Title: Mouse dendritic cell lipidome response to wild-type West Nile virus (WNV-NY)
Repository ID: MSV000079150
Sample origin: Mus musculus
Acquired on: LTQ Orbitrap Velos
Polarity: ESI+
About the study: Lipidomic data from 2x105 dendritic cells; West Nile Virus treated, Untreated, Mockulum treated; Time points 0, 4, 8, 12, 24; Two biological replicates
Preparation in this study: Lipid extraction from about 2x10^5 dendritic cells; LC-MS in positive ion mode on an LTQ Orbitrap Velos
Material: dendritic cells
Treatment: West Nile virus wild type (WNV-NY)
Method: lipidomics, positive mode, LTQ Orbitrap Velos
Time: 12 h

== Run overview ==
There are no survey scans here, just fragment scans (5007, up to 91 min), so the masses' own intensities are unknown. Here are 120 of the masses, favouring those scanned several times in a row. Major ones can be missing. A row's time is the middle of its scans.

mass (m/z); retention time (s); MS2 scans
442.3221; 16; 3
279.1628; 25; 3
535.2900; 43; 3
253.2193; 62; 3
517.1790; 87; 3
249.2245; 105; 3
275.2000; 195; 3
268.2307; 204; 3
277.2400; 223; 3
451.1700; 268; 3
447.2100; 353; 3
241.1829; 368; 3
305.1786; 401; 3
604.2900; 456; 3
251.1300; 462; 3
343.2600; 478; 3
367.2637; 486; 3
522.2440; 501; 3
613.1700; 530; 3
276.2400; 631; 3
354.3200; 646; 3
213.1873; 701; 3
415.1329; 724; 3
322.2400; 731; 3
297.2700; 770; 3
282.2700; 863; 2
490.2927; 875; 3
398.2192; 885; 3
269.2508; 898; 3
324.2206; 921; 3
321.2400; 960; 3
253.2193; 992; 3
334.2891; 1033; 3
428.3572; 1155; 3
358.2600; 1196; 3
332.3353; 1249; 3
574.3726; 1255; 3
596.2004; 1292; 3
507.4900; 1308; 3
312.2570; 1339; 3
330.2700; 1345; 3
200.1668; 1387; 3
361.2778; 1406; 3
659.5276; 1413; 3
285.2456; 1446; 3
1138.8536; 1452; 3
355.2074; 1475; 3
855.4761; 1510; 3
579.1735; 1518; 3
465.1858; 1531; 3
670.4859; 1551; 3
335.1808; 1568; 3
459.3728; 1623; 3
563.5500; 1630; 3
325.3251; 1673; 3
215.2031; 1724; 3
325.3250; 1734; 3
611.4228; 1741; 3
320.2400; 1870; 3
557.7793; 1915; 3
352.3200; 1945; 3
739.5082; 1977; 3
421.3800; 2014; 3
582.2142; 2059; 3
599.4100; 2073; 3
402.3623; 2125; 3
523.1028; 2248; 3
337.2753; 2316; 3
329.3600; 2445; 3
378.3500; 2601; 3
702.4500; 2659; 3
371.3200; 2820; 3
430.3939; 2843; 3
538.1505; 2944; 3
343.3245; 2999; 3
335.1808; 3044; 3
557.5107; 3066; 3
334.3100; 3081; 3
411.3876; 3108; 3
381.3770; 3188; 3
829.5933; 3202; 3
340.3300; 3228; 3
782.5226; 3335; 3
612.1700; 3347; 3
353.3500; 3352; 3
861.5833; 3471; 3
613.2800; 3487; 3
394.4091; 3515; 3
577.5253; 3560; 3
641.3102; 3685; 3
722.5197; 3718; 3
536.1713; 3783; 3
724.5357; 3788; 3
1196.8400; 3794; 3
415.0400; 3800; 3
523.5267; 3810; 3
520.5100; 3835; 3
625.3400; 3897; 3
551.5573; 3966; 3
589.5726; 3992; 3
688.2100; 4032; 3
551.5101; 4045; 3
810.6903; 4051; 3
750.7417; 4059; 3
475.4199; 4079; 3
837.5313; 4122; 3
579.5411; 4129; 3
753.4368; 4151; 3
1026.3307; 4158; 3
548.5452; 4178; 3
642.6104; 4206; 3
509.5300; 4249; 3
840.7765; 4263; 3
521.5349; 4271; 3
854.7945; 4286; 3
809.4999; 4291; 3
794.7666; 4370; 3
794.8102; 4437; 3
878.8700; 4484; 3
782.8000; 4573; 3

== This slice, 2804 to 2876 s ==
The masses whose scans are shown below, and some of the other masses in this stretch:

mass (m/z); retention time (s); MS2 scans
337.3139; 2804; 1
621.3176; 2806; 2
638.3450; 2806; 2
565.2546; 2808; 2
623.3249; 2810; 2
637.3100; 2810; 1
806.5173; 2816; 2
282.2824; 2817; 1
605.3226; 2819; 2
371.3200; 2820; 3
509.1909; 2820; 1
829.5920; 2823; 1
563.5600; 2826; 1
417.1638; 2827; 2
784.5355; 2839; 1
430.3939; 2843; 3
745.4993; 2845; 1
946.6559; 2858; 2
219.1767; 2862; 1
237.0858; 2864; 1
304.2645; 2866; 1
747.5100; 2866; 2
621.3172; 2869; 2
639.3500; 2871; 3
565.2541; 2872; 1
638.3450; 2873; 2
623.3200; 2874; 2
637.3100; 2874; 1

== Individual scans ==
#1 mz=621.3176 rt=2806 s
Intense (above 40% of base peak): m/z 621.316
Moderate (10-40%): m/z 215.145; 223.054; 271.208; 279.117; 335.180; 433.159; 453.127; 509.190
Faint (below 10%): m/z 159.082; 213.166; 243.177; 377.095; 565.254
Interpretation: C33H51O7P2+; most likely C33H50O7P2 as [M+H]+. No structure assigned. Class: Benzene and substituted derivatives.
Peaks: 159.082 = C11H11O+; 213.166 = C16H21+; 215.145 = C15H19O+; 243.177 = C17H23O+; 271.208 = C19H27O+; 377.095 = C15H23O7P2+; 433.159 = C19H31O7P2+ (C14H20 lost); 453.127 = C21H27O7P2+ (C12H24 lost); 509.190 = C25H35O7P2+ (C8H16 lost); 565.254 = C29H43O7P2+ (C4H8 lost); 621.316 = precursor

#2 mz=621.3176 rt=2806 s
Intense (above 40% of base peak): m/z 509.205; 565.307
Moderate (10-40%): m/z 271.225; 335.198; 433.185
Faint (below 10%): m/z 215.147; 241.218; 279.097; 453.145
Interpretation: Composition C33H51O7P2+; not identified further. A better scan would help confirm this. Much of the strong signal is not assigned to this ion.

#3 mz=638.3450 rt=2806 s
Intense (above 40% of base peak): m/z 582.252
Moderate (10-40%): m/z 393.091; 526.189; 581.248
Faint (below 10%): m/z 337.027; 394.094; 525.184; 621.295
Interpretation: Tentative composition C33H54NO7P2+. Another ion of the same compound would help confirm this. Much of the strong signal is not assigned to this ion.

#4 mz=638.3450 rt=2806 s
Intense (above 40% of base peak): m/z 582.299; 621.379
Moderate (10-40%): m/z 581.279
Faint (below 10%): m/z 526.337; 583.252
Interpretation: Tentative composition C33H54NO7P2+. Another ion of the same compound would help confirm this. Much of the strong signal is not assigned to this ion.

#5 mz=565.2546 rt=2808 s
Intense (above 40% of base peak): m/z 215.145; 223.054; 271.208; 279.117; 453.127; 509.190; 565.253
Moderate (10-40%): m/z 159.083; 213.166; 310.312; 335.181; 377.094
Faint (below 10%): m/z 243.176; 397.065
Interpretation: Tentative composition C29H43O7P2+.
Peaks: 159.083 = C11H11O+; 213.166 = C16H21+; 215.145 = C15H19O+; 243.176 = C17H23O+; 271.208 = C19H27O+; 377.094 = C15H23O7P2+ (C14H20 lost); 397.065 = C17H19O7P2+ (C12H24 lost); 453.127 = C21H27O7P2+ (C8H16 lost); 509.190 = C25H35O7P2+ (C4H8 lost); 565.253 = precursor

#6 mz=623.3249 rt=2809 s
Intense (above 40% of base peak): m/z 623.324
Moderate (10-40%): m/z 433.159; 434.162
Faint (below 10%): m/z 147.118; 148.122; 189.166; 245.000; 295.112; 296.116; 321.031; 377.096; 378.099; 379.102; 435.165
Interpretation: Tentative composition C33H51O7P2+. What was isolated is the M+2 isotope of that ion.

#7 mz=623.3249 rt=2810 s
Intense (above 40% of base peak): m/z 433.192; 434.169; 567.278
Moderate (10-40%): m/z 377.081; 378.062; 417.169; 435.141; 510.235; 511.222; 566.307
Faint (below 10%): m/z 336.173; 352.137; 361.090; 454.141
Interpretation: Tentative composition C33H51O7P2+. What was isolated is the M+2 isotope of that ion.

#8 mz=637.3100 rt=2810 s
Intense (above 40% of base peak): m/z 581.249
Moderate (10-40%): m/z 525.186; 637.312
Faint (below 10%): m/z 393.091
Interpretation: Mass differences fit C4H8 to 581.249. Tentative formulas, best first: C29H49O15+ 0.33.

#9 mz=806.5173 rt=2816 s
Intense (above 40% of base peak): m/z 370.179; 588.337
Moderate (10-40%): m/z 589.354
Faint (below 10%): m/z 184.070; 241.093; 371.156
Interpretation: C48H69N3NaO6+; most likely C48H69N3O6 as [M+Na]+. No structure assigned. Class: Benzene and substituted derivatives. A better scan would help confirm this.

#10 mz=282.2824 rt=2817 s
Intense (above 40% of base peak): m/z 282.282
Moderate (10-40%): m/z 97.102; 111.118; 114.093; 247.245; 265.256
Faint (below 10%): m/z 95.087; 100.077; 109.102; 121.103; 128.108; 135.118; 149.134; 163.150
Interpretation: A weak lead: FA 18:1 amide, C18H35NO, [M+H]+.
Peaks: 95.087 = C7H11+ (C11H25NO lost); 97.102 = C7H13+ (C11H23NO lost); 100.077 = C5H10NO+ (C13H26 lost); 109.102 = C8H13+ (C10H23NO lost); 111.118 = C8H15+ (C10H21NO lost); 114.093 = C6H12NO+ (C12H24 lost); 121.103 = C9H13+; 128.108 = C7H14NO+ (C11H22 lost); 135.118 = C10H15+; 149.134 = C11H17+; 247.245 = C18H31+ (H2O + NH3 lost); 265.256 = C18H33O+ (NH3 lost); 282.282 = precursor

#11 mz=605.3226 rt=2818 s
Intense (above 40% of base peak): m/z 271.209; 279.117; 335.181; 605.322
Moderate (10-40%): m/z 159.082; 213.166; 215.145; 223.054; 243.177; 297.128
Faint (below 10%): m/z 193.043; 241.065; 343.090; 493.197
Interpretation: [M+H]+ of C33H50O6P2: Bis (2,4-di-tert-butylphenyl) pentaerythritol diphosphite, CC(C)(C)c1ccc(OP2OCC3(CO2)COP(Oc2ccc(C(C)(C)C)cc2C(C)(C)C)OC3)c(C(C)(C)C)c1, or an isomer much like it. Class: Benzene and substituted derivatives.
Peaks: 159.082 = C11H11O+; 213.166 = C16H21+; 215.145 = C15H19O+; 243.177 = C17H23O+; 271.209 = C19H27O+; 343.090 = C15H21O5P2+; 493.197 = C25H35O6P2+ (C8H16 lost); 605.322 = precursor
Chance of each structure for C33H50O6P2 [M+H]+: 0.41 Bis (2,4-di-tert-butylphenyl) pentaerythritol diphosphite, CC(C)(C)c1ccc(OP2OCC3(CO2)COP(Oc2ccc(C(C)(C)C)cc2C(C)(C)C)OC3)c(C(C)(C)C)c1; 0.59 not listed

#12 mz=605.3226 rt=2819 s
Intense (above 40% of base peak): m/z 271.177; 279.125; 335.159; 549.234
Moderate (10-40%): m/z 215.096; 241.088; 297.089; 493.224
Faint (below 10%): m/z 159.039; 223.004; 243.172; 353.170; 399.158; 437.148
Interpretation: [M+H]+ of C33H50O6P2, probably Bis (2,4-di-tert-butylphenyl) pentaerythritol diphosphite, CC(C)(C)c1ccc(OP2OCC3(CO2)COP(Oc2ccc(C(C)(C)C)cc2C(C)(C)C)OC3)c(C(C)(C)C)c1. Class: Benzene and substituted derivatives. A better scan would help confirm this.
Peaks: 215.096 = C7H21O3P2+
Chance of each structure for C33H50O6P2 [M+H]+: 0.73 Bis (2,4-di-tert-butylphenyl) pentaerythritol diphosphite, CC(C)(C)c1ccc(OP2OCC3(CO2)COP(Oc2ccc(C(C)(C)C)cc2C(C)(C)C)OC3)c(C(C)(C)C)c1; 0.27 not listed

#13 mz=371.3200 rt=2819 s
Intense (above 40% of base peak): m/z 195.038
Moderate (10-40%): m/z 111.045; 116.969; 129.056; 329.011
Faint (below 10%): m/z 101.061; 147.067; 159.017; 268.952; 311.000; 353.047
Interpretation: Composition C22H43O4+; not identified further. Much of the strong signal is not assigned to this ion.

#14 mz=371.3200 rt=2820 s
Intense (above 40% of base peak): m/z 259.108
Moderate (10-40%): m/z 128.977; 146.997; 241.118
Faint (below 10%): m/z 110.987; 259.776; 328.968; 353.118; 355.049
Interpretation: Composition C22H43O4+; not identified further. A better scan would help confirm this. Much of the strong signal is not assigned to this ion.

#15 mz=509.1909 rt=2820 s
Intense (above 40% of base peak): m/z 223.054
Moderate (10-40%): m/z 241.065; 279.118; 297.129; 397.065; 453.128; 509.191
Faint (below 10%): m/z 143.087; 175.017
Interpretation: Likely metal adduct ion.

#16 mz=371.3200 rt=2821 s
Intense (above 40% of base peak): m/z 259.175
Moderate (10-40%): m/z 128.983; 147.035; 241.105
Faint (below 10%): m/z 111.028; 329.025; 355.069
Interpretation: Composition C22H43O4+; not identified further. A better scan would help confirm this. Much of the strong signal is not assigned to this ion.

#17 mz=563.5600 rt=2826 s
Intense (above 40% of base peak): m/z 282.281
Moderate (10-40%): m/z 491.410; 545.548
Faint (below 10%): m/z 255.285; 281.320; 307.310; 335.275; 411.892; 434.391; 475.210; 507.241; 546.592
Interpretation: Possibly a dimer of the ion at 282.281. Mass differences fit H2O to 545.548. Tentative formulas, best first: C36H71N2O2+ 0.27.

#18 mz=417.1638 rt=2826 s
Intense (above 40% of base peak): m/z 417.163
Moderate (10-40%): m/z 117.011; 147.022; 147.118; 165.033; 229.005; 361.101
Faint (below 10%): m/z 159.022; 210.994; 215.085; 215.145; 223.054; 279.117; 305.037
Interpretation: [M+H]+ of C19H30O6P2; a weak lead is CC(C)(C)c1ccc(OP2OCC3(COP(O)OC3)CO2)c(C(C)(C)C)c1 or something close to it.
Peaks: 147.022 = C5H8O3P+; 147.118 = C11H15+; 159.022 = C6H8O3P+; 215.145 = C15H19O+; 305.037 = C11H15O6P2+ (C8H16 lost); 361.101 = C15H23O6P2+ (C4H8 lost); 417.163 = precursor
Chance of each structure for C19H30O6P2 [M+H]+: 0.35 CC(C)(C)c1ccc(OP2OCC3(COP(O)OC3)CO2)c(C(C)(C)C)c1; 0.03 CC(C)(C)c1cccc(C(C)(C)C)c1OP1OCC2(COP(O)OC2)CO1 (in silico); 0.62 not listed

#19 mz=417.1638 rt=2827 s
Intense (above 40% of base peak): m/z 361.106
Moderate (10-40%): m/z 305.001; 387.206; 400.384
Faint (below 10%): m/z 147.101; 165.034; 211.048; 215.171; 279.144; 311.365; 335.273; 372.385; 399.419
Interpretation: Composition C19H31O6P2+; not identified further. A better scan would help confirm this. Much of the strong signal is not assigned to this ion.

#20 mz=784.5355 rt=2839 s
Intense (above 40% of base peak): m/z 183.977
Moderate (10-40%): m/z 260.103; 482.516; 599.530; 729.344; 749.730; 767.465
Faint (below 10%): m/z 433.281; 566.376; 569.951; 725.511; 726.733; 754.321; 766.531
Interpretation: C48H70N3O6+; most likely C48H69N3O6 as [M+H]+. No structure assigned. Another ion of the same compound would help confirm this.
Peaks: 766.531 = C48H68N3O5+ (H2O lost)

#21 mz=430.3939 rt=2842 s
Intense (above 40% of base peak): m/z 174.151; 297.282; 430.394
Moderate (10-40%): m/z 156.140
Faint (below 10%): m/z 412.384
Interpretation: C25H52NO4+; most likely C25H51NO4 as [M+H]+. No structure assigned. Class: Fatty Acyls.
Peaks: 156.140 = C9H18NO+; 174.151 = C9H20NO2+; 297.282 = C19H37O2+ (C6H15NO2 lost); 412.384 = C25H50NO3+ (H2O lost); 430.394 = precursor
Chance of each structure for C25H51NO4 [M+H]+: 0.17 CCCCCCCCCCCCCCCC(=O)OC(C)CN(CC(C)O)CC(C)O (in silico); 0.83 not listed

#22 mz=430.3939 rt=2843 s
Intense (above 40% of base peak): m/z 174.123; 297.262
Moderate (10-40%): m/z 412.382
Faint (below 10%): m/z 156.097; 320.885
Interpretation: Composition C25H52NO4+; not identified further. A better scan would help confirm this.

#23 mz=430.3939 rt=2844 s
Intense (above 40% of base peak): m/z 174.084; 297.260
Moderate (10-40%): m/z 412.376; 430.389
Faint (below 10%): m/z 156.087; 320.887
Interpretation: Composition C25H52NO4+; not identified further. A better scan would help confirm this. Much of the strong signal is not assigned to this ion.

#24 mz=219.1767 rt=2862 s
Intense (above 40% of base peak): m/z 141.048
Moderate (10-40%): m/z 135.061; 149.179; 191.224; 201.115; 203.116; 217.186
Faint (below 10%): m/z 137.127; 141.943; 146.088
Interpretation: Tentative composition C15H23O+. A better scan would help confirm this. Much of the strong signal is not assigned to this ion.

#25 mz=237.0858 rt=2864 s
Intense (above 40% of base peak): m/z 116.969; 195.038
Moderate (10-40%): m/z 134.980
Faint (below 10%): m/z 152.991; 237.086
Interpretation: Probably not a sample metabolite as such: calcium adduct ion, CaC8H21O3S+.

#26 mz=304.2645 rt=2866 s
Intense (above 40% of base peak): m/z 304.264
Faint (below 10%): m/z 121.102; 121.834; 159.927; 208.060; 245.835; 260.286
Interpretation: Tentative composition C18H35NNaO+. Another ion of the same compound would help confirm this.

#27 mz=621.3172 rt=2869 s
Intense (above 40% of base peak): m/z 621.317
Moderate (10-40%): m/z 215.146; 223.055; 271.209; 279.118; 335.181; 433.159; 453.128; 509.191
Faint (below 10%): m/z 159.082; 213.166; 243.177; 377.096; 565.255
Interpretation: C33H51O7P2+; most likely C33H50O7P2 as [M+H]+. No structure assigned. Class: Benzene and substituted derivatives.
Peaks: 159.082 = C11H11O+; 213.166 = C16H21+; 215.146 = C15H19O+; 243.177 = C17H23O+; 271.209 = C19H27O+; 377.096 = C15H23O7P2+; 433.159 = C19H31O7P2+ (C14H20 lost); 453.128 = C21H27O7P2+ (C12H24 lost); 509.191 = C25H35O7P2+ (C8H16 lost); 565.255 = C29H43O7P2+ (C4H8 lost); 621.317 = precursor

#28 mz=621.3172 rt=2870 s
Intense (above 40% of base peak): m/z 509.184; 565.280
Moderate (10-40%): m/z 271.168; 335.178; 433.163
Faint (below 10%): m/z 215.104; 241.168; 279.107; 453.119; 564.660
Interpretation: Composition C33H51O7P2+; not identified further. A better scan would help confirm this.

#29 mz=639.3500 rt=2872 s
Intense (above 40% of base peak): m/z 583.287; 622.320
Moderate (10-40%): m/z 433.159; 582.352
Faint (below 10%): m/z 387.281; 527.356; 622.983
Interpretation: Mass differences fit C4H8 to 583.287. Tentative formulas, best first: C27H51N4O13+ 0.22; C39H47N2O6+ 0.13; C32H51N2O11+ 0.12.

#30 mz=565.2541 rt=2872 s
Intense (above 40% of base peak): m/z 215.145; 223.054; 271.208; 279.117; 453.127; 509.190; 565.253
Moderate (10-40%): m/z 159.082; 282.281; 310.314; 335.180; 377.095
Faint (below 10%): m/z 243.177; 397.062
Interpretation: Tentative composition C29H43O7P2+.
Peaks: 159.082 = C11H11O+; 215.145 = C15H19O+; 243.177 = C17H23O+; 271.208 = C19H27O+; 377.095 = C15H23O7P2+ (C14H20 lost); 397.062 = C17H19O7P2+ (C12H24 lost); 453.127 = C21H27O7P2+ (C8H16 lost); 509.190 = C25H35O7P2+ (C4H8 lost); 565.253 = precursor

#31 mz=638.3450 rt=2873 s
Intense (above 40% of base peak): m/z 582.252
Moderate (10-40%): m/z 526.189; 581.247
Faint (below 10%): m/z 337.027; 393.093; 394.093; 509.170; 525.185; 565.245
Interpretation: Tentative composition C33H54NO7P2+. Another ion of the same compound would help confirm this. Much of the strong signal is not assigned to this ion.

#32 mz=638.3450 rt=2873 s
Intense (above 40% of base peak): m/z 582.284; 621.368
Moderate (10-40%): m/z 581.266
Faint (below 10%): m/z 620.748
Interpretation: Tentative composition C33H54NO7P2+. Another ion of the same compound would help confirm this. Much of the strong signal is not assigned to this ion.

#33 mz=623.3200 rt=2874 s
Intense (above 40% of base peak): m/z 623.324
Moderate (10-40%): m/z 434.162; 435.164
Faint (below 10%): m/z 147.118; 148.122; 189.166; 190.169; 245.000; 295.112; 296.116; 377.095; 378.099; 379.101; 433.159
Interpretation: C33H51O7P2+; most likely C33H50O7P2 as [M+H]+. No structure assigned. What was isolated is the M+2 isotope of that ion.

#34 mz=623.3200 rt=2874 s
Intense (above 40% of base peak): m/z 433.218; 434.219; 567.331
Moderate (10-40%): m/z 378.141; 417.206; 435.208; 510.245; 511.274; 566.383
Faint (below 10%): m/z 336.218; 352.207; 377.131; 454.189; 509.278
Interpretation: Tentative composition C33H51O7P2+. What was isolated is the M+2 isotope of that ion.

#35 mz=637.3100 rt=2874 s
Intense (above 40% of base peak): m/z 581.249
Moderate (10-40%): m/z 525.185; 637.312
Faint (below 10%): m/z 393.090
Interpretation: Mass differences fit C4H8 to 581.249. Tentative formulas, best first: C29H49O15+ 0.37.

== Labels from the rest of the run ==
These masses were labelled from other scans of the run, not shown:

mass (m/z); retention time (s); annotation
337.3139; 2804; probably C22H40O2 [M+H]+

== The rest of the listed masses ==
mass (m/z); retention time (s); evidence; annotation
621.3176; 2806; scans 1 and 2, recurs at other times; probably C33H50O7P2 [M+H]+ (perhaps background, or a peak's tail)
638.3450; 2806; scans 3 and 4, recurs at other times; tentatively C33H54NO7P2+ (the spectrum may be mixed) (perhaps background, or a peak's tail)
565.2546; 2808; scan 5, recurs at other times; tentatively C29H43O7P2+ (perhaps background, or a peak's tail)
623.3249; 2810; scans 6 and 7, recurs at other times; perhaps an isotope peak of C33H51O7P2+ (perhaps background, or a peak's tail)
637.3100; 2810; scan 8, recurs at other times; unknown (perhaps background, or a peak's tail)
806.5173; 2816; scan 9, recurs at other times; probably C48H69N3O6 [M+Na]+ (perhaps background, or a peak's tail)
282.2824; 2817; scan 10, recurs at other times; tentatively FA 18:1 amide, C18H35NO [M+H]+, usually a lab contaminant (perhaps background, or a peak's tail)
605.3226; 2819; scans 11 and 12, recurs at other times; Bis (2,4-di-tert-butylphenyl) pentaerythritol diphosphite or an isomer, C33H50O6P2 [M+H]+, usually a lab contaminant (perhaps background, or a peak's tail)
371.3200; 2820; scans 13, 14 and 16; probably C22H43O4+ (the spectrum may be mixed)
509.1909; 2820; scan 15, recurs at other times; probably a metal adduct ion (perhaps background, or a peak's tail)
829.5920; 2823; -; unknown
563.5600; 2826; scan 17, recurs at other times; unknown (perhaps background, or a peak's tail)
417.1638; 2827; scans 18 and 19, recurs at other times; tentatively CC(C)(C)c1ccc(OP2OCC3(COP(O)OC3)CO2)c(C(C)(C)C)c1 or an isomer, C19H30O6P2 [M+H]+, usually a lab contaminant (perhaps background, or a peak's tail)
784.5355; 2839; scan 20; probably C48H69N3O6 [M+H]+
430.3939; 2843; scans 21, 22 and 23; probably C25H51NO4 [M+H]+
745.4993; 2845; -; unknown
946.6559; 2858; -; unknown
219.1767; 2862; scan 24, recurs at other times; tentatively C15H23O+ (the spectrum may be mixed) (perhaps background, or a peak's tail)
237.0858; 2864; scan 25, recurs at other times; probably a calcium adduct ion (perhaps background, or a peak's tail)
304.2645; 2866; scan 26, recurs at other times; tentatively C18H35NNaO+ (perhaps background, or a peak's tail)
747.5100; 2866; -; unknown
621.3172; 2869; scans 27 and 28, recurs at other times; probably C33H50O7P2 [M+H]+ (perhaps background, or a peak's tail)
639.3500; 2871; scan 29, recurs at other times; unknown (perhaps background, or a peak's tail)
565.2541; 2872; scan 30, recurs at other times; tentatively C29H43O7P2+ (perhaps background, or a peak's tail)
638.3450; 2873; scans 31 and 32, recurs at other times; tentatively C33H54NO7P2+ (the spectrum may be mixed) (perhaps background, or a peak's tail)
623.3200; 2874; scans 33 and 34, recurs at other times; perhaps an isotope peak of C33H51O7P2+ (perhaps background, or a peak's tail)
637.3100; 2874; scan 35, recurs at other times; unknown (perhaps background, or a peak's tail)